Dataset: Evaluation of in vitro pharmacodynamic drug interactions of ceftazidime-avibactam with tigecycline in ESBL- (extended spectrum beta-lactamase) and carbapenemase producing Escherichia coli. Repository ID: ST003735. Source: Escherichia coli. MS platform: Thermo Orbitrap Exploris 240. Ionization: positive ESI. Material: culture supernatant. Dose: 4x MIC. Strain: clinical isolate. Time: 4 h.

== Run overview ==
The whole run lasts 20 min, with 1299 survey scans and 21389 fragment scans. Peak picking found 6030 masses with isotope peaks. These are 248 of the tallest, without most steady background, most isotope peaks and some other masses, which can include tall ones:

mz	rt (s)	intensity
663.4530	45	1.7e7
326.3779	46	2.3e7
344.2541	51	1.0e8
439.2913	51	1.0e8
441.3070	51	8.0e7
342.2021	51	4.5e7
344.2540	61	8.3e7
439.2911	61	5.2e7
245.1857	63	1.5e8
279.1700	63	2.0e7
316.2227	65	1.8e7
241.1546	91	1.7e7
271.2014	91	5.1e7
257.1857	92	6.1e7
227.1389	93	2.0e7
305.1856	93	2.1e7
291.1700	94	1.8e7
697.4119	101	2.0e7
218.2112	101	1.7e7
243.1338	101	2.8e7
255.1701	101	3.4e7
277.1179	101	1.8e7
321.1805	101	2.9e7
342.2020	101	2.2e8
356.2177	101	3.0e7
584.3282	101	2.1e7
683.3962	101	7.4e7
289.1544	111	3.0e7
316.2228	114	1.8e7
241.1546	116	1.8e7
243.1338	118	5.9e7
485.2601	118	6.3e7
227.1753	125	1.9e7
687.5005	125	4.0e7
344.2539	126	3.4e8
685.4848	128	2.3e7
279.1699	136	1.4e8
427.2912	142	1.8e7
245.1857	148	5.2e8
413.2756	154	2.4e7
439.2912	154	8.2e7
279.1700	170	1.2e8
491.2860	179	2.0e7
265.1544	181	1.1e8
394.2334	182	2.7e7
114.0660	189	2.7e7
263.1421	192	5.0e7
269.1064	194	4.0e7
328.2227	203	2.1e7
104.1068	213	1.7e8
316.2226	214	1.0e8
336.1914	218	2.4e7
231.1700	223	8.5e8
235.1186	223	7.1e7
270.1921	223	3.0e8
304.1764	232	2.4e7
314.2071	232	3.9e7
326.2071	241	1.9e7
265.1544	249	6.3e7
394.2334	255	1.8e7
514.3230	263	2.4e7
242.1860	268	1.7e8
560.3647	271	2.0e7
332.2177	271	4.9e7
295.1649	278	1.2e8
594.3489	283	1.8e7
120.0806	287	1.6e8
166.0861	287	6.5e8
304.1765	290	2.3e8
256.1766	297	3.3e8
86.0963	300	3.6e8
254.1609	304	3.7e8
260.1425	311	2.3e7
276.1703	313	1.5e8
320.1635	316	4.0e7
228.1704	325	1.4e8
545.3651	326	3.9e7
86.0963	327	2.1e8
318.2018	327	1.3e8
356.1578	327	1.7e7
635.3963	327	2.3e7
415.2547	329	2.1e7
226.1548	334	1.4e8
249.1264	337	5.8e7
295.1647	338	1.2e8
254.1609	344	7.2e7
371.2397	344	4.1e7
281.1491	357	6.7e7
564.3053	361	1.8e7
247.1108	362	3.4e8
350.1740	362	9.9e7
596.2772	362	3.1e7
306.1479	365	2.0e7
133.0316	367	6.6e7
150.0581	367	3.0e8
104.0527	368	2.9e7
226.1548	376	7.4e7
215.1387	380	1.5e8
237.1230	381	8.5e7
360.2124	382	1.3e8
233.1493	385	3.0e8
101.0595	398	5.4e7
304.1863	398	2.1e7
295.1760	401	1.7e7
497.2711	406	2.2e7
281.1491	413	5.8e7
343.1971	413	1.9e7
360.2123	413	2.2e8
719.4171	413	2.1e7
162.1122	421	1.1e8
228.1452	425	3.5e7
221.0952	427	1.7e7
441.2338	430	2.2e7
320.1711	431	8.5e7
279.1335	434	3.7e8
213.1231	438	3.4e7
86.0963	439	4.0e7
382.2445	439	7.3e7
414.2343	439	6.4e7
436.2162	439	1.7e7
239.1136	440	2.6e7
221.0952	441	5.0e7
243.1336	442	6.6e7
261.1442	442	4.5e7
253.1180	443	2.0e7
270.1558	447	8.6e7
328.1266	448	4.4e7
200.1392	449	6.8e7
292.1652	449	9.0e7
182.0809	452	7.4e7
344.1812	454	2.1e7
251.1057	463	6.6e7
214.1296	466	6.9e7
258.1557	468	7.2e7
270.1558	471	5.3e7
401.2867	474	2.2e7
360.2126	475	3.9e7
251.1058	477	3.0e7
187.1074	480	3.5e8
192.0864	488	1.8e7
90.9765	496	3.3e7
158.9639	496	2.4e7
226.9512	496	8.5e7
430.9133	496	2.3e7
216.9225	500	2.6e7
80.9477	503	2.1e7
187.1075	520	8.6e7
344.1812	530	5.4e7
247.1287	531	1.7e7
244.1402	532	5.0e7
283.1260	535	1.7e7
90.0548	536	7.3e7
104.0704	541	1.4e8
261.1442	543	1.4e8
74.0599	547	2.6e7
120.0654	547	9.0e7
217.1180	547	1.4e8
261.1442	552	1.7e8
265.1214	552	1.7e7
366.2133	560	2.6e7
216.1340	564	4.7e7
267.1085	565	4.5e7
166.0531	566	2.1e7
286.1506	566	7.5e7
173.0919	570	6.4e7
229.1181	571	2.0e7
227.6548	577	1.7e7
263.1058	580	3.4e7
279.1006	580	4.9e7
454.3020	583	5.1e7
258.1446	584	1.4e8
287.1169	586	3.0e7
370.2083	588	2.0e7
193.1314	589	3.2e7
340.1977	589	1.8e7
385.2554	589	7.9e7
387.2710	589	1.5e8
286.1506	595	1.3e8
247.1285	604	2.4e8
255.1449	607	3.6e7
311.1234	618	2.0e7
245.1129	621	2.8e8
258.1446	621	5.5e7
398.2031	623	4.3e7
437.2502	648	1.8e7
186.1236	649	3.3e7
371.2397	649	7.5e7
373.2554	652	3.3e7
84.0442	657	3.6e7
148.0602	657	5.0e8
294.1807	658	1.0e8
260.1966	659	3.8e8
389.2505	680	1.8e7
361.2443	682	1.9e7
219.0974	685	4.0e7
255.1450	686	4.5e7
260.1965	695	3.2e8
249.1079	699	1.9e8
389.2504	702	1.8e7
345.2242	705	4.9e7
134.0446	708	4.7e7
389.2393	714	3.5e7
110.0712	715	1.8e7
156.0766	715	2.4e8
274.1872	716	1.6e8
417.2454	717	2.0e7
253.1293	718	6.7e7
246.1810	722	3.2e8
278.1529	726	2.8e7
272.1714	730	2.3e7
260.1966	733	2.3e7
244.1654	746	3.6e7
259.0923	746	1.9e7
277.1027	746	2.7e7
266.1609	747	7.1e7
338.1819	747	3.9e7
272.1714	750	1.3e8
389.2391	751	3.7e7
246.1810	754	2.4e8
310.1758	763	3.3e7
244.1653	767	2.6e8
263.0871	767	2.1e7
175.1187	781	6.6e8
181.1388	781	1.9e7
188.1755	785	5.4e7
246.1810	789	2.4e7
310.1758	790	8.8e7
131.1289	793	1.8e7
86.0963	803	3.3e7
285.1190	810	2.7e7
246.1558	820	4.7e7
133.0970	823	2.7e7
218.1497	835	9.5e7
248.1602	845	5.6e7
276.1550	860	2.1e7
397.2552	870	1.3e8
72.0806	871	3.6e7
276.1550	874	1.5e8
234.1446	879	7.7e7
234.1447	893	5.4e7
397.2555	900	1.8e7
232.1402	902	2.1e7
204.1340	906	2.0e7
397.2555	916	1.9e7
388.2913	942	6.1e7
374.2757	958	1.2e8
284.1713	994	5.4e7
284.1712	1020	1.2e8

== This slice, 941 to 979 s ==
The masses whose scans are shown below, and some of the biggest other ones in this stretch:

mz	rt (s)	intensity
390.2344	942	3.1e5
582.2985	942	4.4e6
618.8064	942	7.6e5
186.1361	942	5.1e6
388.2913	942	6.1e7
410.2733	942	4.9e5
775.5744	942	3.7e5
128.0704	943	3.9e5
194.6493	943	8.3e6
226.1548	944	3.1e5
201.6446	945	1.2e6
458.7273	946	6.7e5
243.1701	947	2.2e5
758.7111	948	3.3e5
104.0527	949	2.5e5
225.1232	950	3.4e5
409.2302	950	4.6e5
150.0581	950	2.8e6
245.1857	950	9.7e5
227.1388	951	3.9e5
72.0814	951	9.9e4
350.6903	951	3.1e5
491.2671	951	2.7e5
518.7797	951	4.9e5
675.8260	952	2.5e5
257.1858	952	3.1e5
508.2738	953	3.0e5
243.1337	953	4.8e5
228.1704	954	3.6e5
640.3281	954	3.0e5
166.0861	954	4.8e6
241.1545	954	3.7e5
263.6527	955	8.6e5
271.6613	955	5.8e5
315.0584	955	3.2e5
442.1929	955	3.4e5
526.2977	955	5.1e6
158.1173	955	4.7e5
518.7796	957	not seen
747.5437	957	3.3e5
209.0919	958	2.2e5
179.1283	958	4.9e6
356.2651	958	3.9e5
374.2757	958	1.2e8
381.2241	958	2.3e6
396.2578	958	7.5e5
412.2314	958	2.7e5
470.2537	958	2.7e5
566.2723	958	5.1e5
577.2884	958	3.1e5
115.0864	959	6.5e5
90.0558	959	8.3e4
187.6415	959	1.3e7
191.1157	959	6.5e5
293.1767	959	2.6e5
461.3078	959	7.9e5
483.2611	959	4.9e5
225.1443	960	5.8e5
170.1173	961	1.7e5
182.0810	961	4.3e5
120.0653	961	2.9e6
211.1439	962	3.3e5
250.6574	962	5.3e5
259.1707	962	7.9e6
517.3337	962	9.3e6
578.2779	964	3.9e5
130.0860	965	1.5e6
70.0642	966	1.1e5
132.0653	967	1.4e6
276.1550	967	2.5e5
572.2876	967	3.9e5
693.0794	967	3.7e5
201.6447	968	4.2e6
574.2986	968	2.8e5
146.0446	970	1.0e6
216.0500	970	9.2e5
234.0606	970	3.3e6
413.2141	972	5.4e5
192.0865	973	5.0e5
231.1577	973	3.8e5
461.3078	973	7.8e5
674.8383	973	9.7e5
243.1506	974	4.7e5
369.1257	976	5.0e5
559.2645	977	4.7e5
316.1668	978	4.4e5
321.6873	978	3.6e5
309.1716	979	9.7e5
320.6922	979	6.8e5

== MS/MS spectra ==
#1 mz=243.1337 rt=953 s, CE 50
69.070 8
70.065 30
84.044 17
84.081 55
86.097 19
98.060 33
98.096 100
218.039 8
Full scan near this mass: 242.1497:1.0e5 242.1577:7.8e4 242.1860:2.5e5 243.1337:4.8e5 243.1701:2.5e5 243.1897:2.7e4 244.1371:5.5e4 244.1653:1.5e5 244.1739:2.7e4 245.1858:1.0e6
Ion formula C11H19N2O4+; adduct and structure open.
Assigned peaks: 69.070 C5H9+ loss of C6H10N2O4; 70.065 C4H8N+ loss of C7H11NO4; 84.044 C4H6NO+ loss of C7H13NO3; 84.081 C5H10N+ loss of C6H9NO4; 86.097 C5H12N+ loss of C6H7NO4; 98.060 C5H8NO+ loss of C6H11NO3; 98.096 C6H12N+ loss of C5H7NO4

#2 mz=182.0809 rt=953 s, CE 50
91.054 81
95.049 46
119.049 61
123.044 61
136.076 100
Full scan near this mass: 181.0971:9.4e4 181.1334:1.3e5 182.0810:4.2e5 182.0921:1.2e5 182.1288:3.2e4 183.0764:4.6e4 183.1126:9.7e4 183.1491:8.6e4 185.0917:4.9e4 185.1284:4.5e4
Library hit: Tyrosine; C9H11NO3; [M+H]+; c1(O)ccc(CC(N)C(=O)O)cc1.
Assigned peaks: 91.054 C7H7+ benzyl/tropylium; 95.049 C6H7O+ (*c1ccc(O)cc1); 119.049 C8H7O+ loss of CH5NO2; 123.044 C7H7O2+ loss of C2H5NO; 136.076 C8H10NO+ tyrosine immonium

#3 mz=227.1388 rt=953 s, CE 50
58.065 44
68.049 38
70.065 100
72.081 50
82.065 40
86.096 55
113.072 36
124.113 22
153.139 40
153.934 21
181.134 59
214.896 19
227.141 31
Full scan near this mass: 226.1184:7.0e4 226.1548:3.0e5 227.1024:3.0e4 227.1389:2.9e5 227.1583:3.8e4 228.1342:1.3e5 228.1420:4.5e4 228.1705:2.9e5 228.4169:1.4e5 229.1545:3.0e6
Ion C11H19N2O3+, likely [M+H]+ of C11H18N2O3; structure open. Likely class: Carboxylic acids and derivatives.
Candidates for C11H18N2O3 [M+H]+, with the chance of each: cyclo(L-Leu-L-4-Hyp), CC(C)CC1NC(=O)C2CC(O)CN2C1=O, p=0.12; CC(C)CC1NC(=O)C2C(O)CCN2C1=O, p=0.10; CCC(C)C1NC(=O)C2C(O)CCN2C1=O, p=0.07; CCC(C)C1NC(=O)C2CCC(O)N2C1=O, p=0.04; Staphyloamide A, CCC(C)C1NC(=O)C2(O)CCCN2C1=O, p=0.04; other, p=0.63
Assigned peaks: 58.065 C3H8N+ loss of C8H11NO3; 68.049 C4H6N+ loss of C7H13NO3; 70.065 C4H8N+ loss of C7H11NO3; 72.081 C4H10N+ loss of C7H9NO3; 82.065 C5H8N+ loss of C6H11NO3; 86.096 C5H12N+ loss of C6H7NO3; 113.072 C5H9N2O+ loss of C6H10O2; 124.113 C8H14N+ loss of C3H5NO3; 153.139 C9H17N2+ loss of C2H2O3; 181.134 C10H17N2O+ loss of CH2O2; 227.141 precursor

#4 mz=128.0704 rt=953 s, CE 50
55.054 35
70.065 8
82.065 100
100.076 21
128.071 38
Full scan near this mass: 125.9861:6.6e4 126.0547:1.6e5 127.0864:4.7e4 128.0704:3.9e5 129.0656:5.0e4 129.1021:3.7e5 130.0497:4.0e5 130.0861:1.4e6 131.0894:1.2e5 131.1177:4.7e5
Ion formula C6H10NO2+; adduct and structure open.
Candidates, with the chance of each: O=C(O)C1=NCCCC1 as [M+H]+, p=0.16; Isoguvacine, O=C(O)C1=CCNCC1 as [M+H]+, p=0.07; O=C(O)C1CCC(O)CN1 as [M+H-H2O]+, p=0.04; 4-Methylene-proline, C=C1CNC(C(=O)O)C1 as [M+H]+, p=0.04; other, p=0.69
Assigned peaks: 55.054 C4H7+ loss of C2H3NO2; 70.065 C4H8N+ loss of C2H2O2; 82.065 C5H8N+ loss of CH2O2; 100.076 C5H10NO+ loss of CO; 128.071 precursor

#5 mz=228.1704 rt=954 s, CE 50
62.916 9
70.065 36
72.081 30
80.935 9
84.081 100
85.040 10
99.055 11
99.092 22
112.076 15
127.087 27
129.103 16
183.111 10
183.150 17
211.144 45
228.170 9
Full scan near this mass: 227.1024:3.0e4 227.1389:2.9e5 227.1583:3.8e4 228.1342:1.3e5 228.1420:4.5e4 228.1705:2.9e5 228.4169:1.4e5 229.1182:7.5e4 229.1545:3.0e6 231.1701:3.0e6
Ion formula C11H22N3O2+; adduct and structure open.
Assigned peaks: 70.065 C4H8N+ loss of C7H14N2O2; 72.081 C4H10N+ loss of C7H12N2O2; 84.081 C5H10N+ loss of C6H12N2O2; 85.040 C3H5N2O+ loss of C8H17NO; 99.055 C4H7N2O+ loss of C7H15NO; 99.092 C5H11N2+ loss of C6H11NO2; 112.076 C6H10NO+ loss of C5H12N2O; 127.087 C6H11N2O+ loss of C5H11NO; 129.103 C6H13N2O+ loss of C5H9NO; 183.150 C10H19N2O+ loss of CH3NO; 211.144 C11H19N2O2+ loss of NH3; 228.170 precursor

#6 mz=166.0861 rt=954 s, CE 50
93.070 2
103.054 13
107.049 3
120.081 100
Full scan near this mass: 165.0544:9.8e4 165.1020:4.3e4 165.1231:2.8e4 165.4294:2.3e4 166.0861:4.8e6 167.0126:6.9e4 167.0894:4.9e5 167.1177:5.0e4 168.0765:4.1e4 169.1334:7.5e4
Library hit: Phenylalanine; C9H11NO2; [M+H]+; NC(Cc1ccccc1)C(=O)O.
Assigned peaks: 93.070 C7H9+ loss of C2H3NO2; 103.054 C8H7+ loss of CH5NO2; 107.049 C7H7O+ loss of C2H5NO; 120.081 C8H10N+ loss of CH2O2

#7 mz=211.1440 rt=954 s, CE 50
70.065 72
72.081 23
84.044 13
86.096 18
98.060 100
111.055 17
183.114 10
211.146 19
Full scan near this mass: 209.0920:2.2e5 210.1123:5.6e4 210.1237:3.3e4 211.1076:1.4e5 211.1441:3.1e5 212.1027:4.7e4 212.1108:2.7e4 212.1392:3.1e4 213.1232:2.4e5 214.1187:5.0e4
Ion formula C11H19N2O2+; adduct and structure open. Likely class: Carboxylic acids and derivatives.
Assigned peaks: 70.065 C4H8N+ loss of C7H11NO2; 72.081 C4H10N+ loss of C7H9NO2; 84.044 C4H6NO+ loss of C7H13NO; 86.096 C5H12N+ loss of C6H7NO2; 98.060 C5H8NO+ loss of C6H11NO; 111.055 C5H7N2O+ loss of C6H12O; 211.146 precursor

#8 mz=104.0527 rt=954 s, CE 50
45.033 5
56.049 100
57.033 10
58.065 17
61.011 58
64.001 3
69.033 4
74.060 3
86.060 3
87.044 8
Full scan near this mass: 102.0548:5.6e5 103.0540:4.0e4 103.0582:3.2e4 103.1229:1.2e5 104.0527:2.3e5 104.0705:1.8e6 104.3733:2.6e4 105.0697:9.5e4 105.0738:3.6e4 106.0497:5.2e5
Ion formula C4H10NS+; adduct and structure open. May be an in-source fragment.
Assigned peaks: 56.049 C3H6N+ loss of CH4S; 58.065 C3H8N+ loss of CH2S; 61.011 C2H5S+ loss of C2H5N

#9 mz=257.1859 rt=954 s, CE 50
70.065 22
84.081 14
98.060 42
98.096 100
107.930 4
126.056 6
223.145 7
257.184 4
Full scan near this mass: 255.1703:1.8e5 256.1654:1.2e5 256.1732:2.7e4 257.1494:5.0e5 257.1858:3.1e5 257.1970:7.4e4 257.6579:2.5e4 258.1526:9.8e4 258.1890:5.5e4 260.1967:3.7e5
Ion formula C13H25N2O3+; adduct and structure open.
Assigned peaks: 70.065 C4H8N+ loss of C9H17NO3; 84.081 C5H10N+ loss of C8H15NO3; 98.060 C5H8NO+ loss of C8H17NO2; 98.096 C6H12N+ loss of C7H13NO3; 126.056 C6H8NO2+ loss of C7H17NO; 223.145 C12H19N2O2+; 257.184 precursor

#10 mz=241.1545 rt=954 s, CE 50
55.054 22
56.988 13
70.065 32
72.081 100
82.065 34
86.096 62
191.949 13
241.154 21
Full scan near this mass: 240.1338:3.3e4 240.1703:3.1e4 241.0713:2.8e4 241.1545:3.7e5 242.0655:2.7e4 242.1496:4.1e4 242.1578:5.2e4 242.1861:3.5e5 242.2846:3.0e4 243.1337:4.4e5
Ion formula C12H21N2O3+; adduct and structure open.
Assigned peaks: 55.054 C4H7+ loss of C8H14N2O3; 70.065 C4H8N+ loss of C8H13NO3; 72.081 C4H10N+ loss of C8H11NO3; 82.065 C5H8N+ loss of C7H13NO3; 86.096 C5H12N+ loss of C7H9NO3; 241.154 precursor

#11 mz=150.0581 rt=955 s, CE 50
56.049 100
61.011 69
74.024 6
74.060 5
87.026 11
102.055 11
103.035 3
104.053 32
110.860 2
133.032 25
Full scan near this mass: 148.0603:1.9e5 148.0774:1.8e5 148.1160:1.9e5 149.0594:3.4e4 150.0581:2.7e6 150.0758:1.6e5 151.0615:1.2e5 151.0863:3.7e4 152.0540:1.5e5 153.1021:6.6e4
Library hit: Methionine; C5H11NO2S; [M+H]+; CSCCC(N)C(=O)O. A positional isomer or stereoisomer could give the same spectrum.
Assigned peaks: 56.049 C3H6N+ loss of C2H6O2S; 61.011 C2H5S+ loss of C3H7NO2; 74.024 C2H4NO2+ loss of C3H8S; 74.060 C3H8NO+ loss of C2H4OS; 87.026 C4H7S+ loss of CH5NO2; 102.055 C4H8NO2+ loss of CH4S; 104.053 C4H10NS+ loss of CH2O2; 133.032 C5H9O2S+ loss of NH3

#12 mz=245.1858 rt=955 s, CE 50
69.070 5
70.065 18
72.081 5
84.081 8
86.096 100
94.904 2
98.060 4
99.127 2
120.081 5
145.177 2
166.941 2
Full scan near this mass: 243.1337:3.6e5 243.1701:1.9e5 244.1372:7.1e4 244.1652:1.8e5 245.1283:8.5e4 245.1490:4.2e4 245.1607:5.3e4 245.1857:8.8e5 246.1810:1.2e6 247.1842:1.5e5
[M+H]+ of C12H24N2O3. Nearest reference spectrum H-Leu-Ile-OH, CCC(C)C(NC(=O)C(N)CC(C)C)C(=O)O; the fit is partial, so an isomer is as likely.
Assigned peaks: 69.070 C5H9+ loss of C7H16N2O3; 70.065 C4H8N+ loss of C8H17NO3; 72.081 C4H10N+ loss of C8H15NO3; 84.081 C5H10N+ loss of C7H15NO3; 86.096 C5H12N+ loss of C7H13NO3; 120.081 C8H10N+

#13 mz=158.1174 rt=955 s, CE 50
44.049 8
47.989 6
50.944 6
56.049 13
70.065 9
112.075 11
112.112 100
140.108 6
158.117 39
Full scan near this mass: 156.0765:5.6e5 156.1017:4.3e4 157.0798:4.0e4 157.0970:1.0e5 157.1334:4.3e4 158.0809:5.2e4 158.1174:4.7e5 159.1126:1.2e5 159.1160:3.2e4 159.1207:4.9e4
Ion C8H16NO2+, likely [M+H]+ of C8H15NO2; structure open. Likely class: Carboxylic acids and derivatives.
Candidates for C8H15NO2 [M+H]+, with the chance of each: 2-(ethenylamino)-4-methylpentanoic acid, C=CNC(CC(C)C)C(=O)O, p=0.18; 2-methyl-4-(2-methylpropyl)-1,3-oxazolidin-5-one, CC(C)CC1NC(C)OC1=O, p=0.09; 2-(pentylideneamino)propanoic acid, CCCCC=NC(C)C(=O)O, p=0.06; C=CNC(C(=O)O)C(C)CC (in silico), p=0.05; other, p=0.62
Assigned peaks: 44.049 C2H6N+ loss of C6H10O2; 56.049 C3H6N+ loss of C5H10O2; 70.065 C4H8N+ loss of C4H8O2; 112.075 C6H10NO+ loss of C2H6O; 112.112 C7H14N+ loss of CH2O2; 140.108 C8H14NO+ loss of H2O; 158.117 precursor

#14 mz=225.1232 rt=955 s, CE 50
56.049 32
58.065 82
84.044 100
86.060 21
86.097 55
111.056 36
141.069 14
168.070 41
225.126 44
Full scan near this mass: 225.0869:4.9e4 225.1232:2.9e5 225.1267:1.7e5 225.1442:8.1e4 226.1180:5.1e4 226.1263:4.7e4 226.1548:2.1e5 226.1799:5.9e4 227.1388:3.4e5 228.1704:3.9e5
Ion formula C11H17N2O3+; adduct and structure open.
Assigned peaks: 56.049 C3H6N+ loss of C8H11NO3; 58.065 C3H8N+ loss of C8H9NO3; 84.044 C4H6NO+ loss of C7H11NO2; 86.060 C4H8NO+ loss of C7H9NO2; 86.097 C5H12N+ loss of C6H5NO3; 111.056 C5H7N2O+ loss of C6H10O2; 225.126 precursor

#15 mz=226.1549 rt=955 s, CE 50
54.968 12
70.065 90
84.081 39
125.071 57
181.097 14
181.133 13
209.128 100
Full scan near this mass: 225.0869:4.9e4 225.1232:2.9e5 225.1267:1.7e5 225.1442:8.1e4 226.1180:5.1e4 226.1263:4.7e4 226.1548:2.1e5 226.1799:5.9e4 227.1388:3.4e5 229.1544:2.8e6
Ion C11H20N3O2+, likely [M+H]+ of C11H19N3O2; structure open. Likely class: Carboxylic acids and derivatives.
Assigned peaks: 70.065 C4H8N+ loss of C7H12N2O2; 84.081 C5H10N+ loss of C6H10N2O2; 125.071 C6H9N2O+ loss of C5H11NO; 181.097 C9H13N2O2+ loss of C2H7N; 181.133 C10H17N2O+ loss of CH3NO; 209.128 C11H17N2O2+ loss of NH3

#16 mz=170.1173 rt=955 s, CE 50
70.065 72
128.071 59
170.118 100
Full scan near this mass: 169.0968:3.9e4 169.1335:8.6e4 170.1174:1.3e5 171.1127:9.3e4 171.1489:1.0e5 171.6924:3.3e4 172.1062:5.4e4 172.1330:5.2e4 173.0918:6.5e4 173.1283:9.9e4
Ion C9H16NO2+, likely [M+H]+ of C9H15NO2; structure open.
Assigned peaks: 70.065 C4H8N+ loss of C5H8O2; 128.071 C6H10NO2+ loss of C3H6; 170.118 precursor

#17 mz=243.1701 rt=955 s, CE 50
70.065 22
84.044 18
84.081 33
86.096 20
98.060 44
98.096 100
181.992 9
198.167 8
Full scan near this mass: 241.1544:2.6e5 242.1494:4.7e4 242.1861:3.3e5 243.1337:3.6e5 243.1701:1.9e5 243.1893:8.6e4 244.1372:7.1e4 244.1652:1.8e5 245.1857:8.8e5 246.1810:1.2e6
Ion formula C12H23N2O3+; adduct and structure open.
Assigned peaks: 70.065 C4H8N+ loss of C8H15NO3; 84.044 C4H6NO+ loss of C8H17NO2; 84.081 C5H10N+ loss of C7H13NO3; 86.096 C5H12N+ loss of C7H11NO3; 98.060 C5H8NO+ loss of C7H15NO2; 98.096 C6H12N+ loss of C6H11NO3

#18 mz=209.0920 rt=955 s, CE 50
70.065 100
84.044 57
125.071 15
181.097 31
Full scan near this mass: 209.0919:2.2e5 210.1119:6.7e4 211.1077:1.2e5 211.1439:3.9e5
Ion formula C10H13N2O3+; adduct and structure open. Likely class: Carboxylic acids and derivatives.
Candidates, with the chance of each: 1,7-diazatricyclo[7.3.0.03,7]dodecane-2,6,8-trione, O=C1C2CCC(=O)N2C(=O)C2CCCN12 as [M+H]+, p=0.21; Cyclo(Pro-Glu), O=C(O)CCC1NC(=O)C2CCCN2C1=O as [M+H-H2O]+, p=0.10; PyroGlu-Pro, O=C1CCC(C(=O)N2CCCC2C(=O)O)N1 as [M+H-H2O]+, p=0.06; other, p=0.63
Assigned peaks: 70.065 C4H8N+ loss of C6H5NO3; 84.044 C4H6NO+ loss of C6H7NO2; 125.071 C6H9N2O+ loss of C4H4O2; 181.097 C9H13N2O2+ loss of CO

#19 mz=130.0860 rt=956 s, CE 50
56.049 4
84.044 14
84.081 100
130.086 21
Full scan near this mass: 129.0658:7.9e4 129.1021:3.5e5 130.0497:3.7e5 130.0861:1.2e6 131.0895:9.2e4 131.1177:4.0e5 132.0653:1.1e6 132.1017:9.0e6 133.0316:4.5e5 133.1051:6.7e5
Ion formula C6H12NO2+; adduct and structure open. Likely class: Carboxylic acids and derivatives. May be an in-source fragment.
Assigned peaks: 56.049 C3H6N+ loss of C3H6O2; 84.044 C4H6NO+ loss of C2H6O; 84.081 C5H10N+ loss of CH2O2; 130.086 precursor

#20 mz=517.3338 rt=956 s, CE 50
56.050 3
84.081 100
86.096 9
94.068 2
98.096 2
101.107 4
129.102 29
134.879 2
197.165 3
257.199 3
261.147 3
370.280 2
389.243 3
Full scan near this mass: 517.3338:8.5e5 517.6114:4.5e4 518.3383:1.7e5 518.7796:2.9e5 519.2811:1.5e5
Ion formula C23H45N6O7+; adduct and structure open.
Assigned peaks: 84.081 C5H10N+; 86.096 C5H12N+; 101.107 C5H13N2+; 129.102 C6H13N2O+

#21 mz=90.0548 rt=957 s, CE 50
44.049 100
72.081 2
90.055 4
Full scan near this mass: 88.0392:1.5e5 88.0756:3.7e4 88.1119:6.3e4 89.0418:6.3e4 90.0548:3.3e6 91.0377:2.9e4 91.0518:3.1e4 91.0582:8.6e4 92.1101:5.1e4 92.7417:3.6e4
Tentatively Alanine, CC(N)C(=O)O (C3H7NO2, [M+H]+). Likely class: Carboxylic acids and derivatives.
Candidates for C3H7NO2 [M+H]+, with the chance of each: Alanine, CC(N)C(=O)O, p=0.51; Sarcosine, CNCC(=O)O, p=0.13; other, p=0.36
Assigned peaks: 44.049 C2H6N+ loss of CH2O2; 90.055 precursor

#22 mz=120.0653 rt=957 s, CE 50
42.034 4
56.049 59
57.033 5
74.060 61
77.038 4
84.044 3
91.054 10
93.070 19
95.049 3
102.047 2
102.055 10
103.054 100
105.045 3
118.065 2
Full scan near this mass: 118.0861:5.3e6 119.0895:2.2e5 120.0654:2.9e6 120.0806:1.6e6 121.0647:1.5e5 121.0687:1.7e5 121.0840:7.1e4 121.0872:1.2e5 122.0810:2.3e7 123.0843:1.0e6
Ion formula C4H10NO3+; adduct and structure open. Likely class: Carboxylic acids and derivatives.
Assigned peaks: 56.049 C3H6N+ loss of CH2O2 + H2O; 57.033 C3H5O+ loss of CH5NO2; 74.060 C3H8NO+ loss of CH2O2; 102.055 C4H8NO2+ loss of H2O

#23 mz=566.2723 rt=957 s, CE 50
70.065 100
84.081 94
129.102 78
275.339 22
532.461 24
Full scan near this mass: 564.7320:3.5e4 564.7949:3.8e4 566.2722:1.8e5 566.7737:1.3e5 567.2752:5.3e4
By mass alone: 129.102 C6H13N2O+, 84.081 C5H10N+, 70.065 C4H8N+. Possible markers: 84.081 (lysine or pipecolate immonium), 70.065 (proline immonium).

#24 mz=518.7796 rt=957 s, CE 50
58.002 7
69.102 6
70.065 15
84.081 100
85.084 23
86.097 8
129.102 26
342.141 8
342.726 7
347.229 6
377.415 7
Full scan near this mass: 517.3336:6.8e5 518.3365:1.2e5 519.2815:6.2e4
By mass alone: 129.102 C6H13N2O+, 86.097 C5H12N+, 84.081 C5H10N+, 70.065 C4H8N+. Possible markers: 84.081 (lysine or pipecolate immonium).

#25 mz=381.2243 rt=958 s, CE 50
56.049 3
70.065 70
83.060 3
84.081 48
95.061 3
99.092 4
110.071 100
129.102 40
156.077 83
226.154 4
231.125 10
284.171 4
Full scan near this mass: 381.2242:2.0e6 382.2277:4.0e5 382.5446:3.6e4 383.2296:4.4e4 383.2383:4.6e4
[M+H]+ of C17H28N6O4; a weak lead is NCCCCC(NC(=O)C1CCCN1)C(=O)NC(Cc1cnc[nH]1)C(=O)O or something close to it. Likely class: Polypeptides.
Assigned peaks: 70.065 C4H8N+; 84.081 C5H10N+; 110.071 C5H8N3+; 129.102 C6H13N2O+; 156.077 C6H10N3O2+; 231.125 C14H17NO2+•; 284.171 C12H22N5O3+ loss of C5H7NO

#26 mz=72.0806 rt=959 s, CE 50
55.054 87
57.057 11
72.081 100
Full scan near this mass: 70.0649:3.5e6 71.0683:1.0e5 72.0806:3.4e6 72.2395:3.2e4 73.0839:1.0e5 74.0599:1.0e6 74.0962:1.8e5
Ion formula C4H10N+; adduct and structure open. May be an in-source fragment.
Assigned peaks: 55.054 C4H7+ loss of NH3; 72.081 precursor

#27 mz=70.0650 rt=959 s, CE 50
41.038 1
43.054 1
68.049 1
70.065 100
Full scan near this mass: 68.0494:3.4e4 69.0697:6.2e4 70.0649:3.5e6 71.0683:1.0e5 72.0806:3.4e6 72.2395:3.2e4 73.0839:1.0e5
Ion formula C4H8N+; adduct and structure open.
Assigned peaks: 41.038 C3H5+ loss of CH3N; 43.054 C3H7+ loss of HCN; 70.065 precursor

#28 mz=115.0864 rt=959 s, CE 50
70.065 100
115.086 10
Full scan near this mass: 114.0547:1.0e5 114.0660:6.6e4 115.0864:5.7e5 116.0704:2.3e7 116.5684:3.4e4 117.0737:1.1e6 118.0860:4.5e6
Ion formula C5H11N2O+; adduct and structure open. Likely class: Carboxylic acids and derivatives.
Candidates, with the chance of each: 3-aminopiperidin-2-one, NC1CCCNC1=O as [M+H]+, p=0.27; Ornithine, NCCCC(N)C(=O)O as [M+H-H2O]+, p=0.27; prolinamide, NC(=O)C1CCCN1 as [M+H]+, p=0.07; other, p=0.39
Assigned peaks: 70.065 C4H8N+ loss of CH3NO; 115.086 precursor

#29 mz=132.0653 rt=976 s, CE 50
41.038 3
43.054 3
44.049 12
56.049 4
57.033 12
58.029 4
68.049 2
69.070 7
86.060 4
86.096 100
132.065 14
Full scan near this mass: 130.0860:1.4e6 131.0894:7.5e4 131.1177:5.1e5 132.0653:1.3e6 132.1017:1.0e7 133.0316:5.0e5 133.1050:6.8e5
Ion formula C5H10NO3+; adduct and structure open. Much of the strong signal is not assigned to this ion. The spectrum may be mixed.

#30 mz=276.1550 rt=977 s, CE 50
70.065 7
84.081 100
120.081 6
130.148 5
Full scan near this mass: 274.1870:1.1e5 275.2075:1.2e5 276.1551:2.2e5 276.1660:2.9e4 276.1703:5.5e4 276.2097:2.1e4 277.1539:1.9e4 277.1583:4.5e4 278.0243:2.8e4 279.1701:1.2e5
Ion C11H22N3O5+, likely [M+H]+ of C11H21N3O5; structure open. Likely class: Carboxylic acids and derivatives. A better scan would help confirm this.
Candidates for C11H21N3O5 [M+H]+, with the chance of each: lysylglutamic acid, NCCCCC(N)C(=O)NC(CCC(=O)O)C(=O)O, p=0.48; gamma-Glutamyllysine, NCCCCC(NC(=O)CCC(N)C(=O)O)C(=O)O, p=0.03; other, p=0.49
Assigned peaks: 70.065 C4H8N+; 84.081 C5H10N+ loss of C6H12N2O5; 120.081 C8H10N+

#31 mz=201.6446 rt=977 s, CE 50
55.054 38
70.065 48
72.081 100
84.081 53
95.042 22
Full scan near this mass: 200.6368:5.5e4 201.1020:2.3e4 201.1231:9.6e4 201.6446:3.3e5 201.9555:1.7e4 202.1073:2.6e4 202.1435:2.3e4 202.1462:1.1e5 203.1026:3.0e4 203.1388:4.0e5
No annotation.

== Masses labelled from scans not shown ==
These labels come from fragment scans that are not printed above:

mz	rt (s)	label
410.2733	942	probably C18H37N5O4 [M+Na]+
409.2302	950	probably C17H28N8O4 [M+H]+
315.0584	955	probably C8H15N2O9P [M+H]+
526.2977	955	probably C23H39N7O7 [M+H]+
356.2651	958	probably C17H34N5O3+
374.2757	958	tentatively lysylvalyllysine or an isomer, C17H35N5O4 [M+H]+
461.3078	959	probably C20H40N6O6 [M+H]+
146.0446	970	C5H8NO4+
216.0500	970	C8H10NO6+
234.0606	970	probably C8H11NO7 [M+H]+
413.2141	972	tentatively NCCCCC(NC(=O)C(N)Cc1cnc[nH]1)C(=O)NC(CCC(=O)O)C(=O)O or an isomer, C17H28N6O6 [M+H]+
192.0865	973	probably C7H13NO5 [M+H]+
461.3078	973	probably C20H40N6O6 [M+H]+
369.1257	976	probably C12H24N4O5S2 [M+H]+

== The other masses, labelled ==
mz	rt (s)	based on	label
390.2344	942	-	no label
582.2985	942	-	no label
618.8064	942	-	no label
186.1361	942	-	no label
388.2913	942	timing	probably [M+H]+ of the molecule that gives 410.2733 (C18H37N5O4)
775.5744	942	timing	probably [2M+H]+ of the molecule that gives 410.2733 (C18H37N5O4)
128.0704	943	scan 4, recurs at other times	C6H10NO2+ (perhaps background, or a peak's tail)
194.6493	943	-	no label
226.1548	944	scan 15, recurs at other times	probably C11H19N3O2 [M+H]+ (perhaps background, or a peak's tail)
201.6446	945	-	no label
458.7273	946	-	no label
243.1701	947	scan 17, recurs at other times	C12H23N2O3+ (perhaps background, or a peak's tail)
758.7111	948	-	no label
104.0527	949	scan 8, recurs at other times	C4H10NS+ (perhaps background, or a peak's tail)
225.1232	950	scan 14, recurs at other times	C11H17N2O3+ (perhaps background, or a peak's tail)
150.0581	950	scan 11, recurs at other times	putatively Methionine, C5H11NO2S [M+H]+ (perhaps background, or a peak's tail)
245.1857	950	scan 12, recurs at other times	tentatively H-Leu-Ile-OH or an isomer, C12H24N2O3 [M+H]+ (perhaps background, or a peak's tail)
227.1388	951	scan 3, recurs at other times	probably C11H18N2O3 [M+H]+ (perhaps background, or a peak's tail)
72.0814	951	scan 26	C4H10N+
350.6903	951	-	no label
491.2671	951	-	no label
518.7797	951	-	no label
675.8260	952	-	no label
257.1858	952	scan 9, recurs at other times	C13H25N2O3+ (perhaps background, or a peak's tail)
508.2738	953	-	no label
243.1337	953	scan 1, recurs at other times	C11H19N2O4+ (perhaps background, or a peak's tail)
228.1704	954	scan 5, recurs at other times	C11H22N3O2+ (perhaps background, or a peak's tail)
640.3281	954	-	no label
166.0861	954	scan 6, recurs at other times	putatively Phenylalanine, C9H11NO2 [M+H]+ (perhaps background, or a peak's tail)
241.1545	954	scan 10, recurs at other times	C12H21N2O3+ (perhaps background, or a peak's tail)
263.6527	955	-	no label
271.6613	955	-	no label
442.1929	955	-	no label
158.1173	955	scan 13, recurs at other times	probably C8H15NO2 [M+H]+ (perhaps background, or a peak's tail)
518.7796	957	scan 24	no label
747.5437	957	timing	probably [2M+H]+ of the molecule that gives 374.2757 (tentatively lysylvalyllysine or an isomer)
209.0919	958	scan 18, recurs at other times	C10H13N2O3+ (perhaps background, or a peak's tail)
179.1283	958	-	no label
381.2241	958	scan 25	tentatively NCCCCC(NC(=O)C1CCCN1)C(=O)NC(Cc1cnc[nH]1)C(=O)O or an isomer, C17H28N6O4 [M+H]+
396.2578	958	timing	probably [M+Na]+ of the molecule that gives 374.2757 (tentatively lysylvalyllysine or an isomer)
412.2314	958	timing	probably [M+K]+ of the molecule that gives 374.2757 (tentatively lysylvalyllysine or an isomer)
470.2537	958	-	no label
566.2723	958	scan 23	no label
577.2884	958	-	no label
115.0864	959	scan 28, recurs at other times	C5H11N2O+ (perhaps background, or a peak's tail)
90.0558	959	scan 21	tentatively Alanine, C3H7NO2 [M+H]+
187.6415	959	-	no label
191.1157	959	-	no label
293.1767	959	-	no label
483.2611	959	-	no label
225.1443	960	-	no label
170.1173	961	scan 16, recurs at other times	probably C9H15NO2 [M+H]+ (perhaps background, or a peak's tail)
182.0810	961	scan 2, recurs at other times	putatively Tyrosine, C9H11NO3 [M+H]+ (perhaps background, or a peak's tail)
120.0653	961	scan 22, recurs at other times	C4H10NO3+ (perhaps background, or a peak's tail)
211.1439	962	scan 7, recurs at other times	C11H19N2O2+ (perhaps background, or a peak's tail)
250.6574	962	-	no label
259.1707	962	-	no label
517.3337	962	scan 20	C23H45N6O7+
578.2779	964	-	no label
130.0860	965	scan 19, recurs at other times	C6H12NO2+ (perhaps background, or a peak's tail)
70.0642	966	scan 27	C4H8N+
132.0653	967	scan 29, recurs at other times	probably C5H10NO3+ (the spectrum may be mixed) (perhaps background, or a peak's tail)
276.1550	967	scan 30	probably C11H21N3O5 [M+H]+
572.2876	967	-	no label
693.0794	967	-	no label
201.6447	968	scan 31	no label
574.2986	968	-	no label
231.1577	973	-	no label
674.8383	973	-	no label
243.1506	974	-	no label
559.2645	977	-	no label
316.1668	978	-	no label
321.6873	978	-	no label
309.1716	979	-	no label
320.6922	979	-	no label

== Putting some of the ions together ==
- At 942 s, 3 masses probably come from one molecule, C18H37N5O4: 410.2733 [M+Na]+, 388.2913 [M+H]+ and 775.5744 [2M+H]+.
- At 958 s, 4 masses probably come from one molecule, tentatively lysylvalyllysine or an isomer (C17H35N5O4): 374.2757 [M+H]+, 396.2578 [M+Na]+, 412.2314 [M+K]+ and 747.5437 [2M+H]+.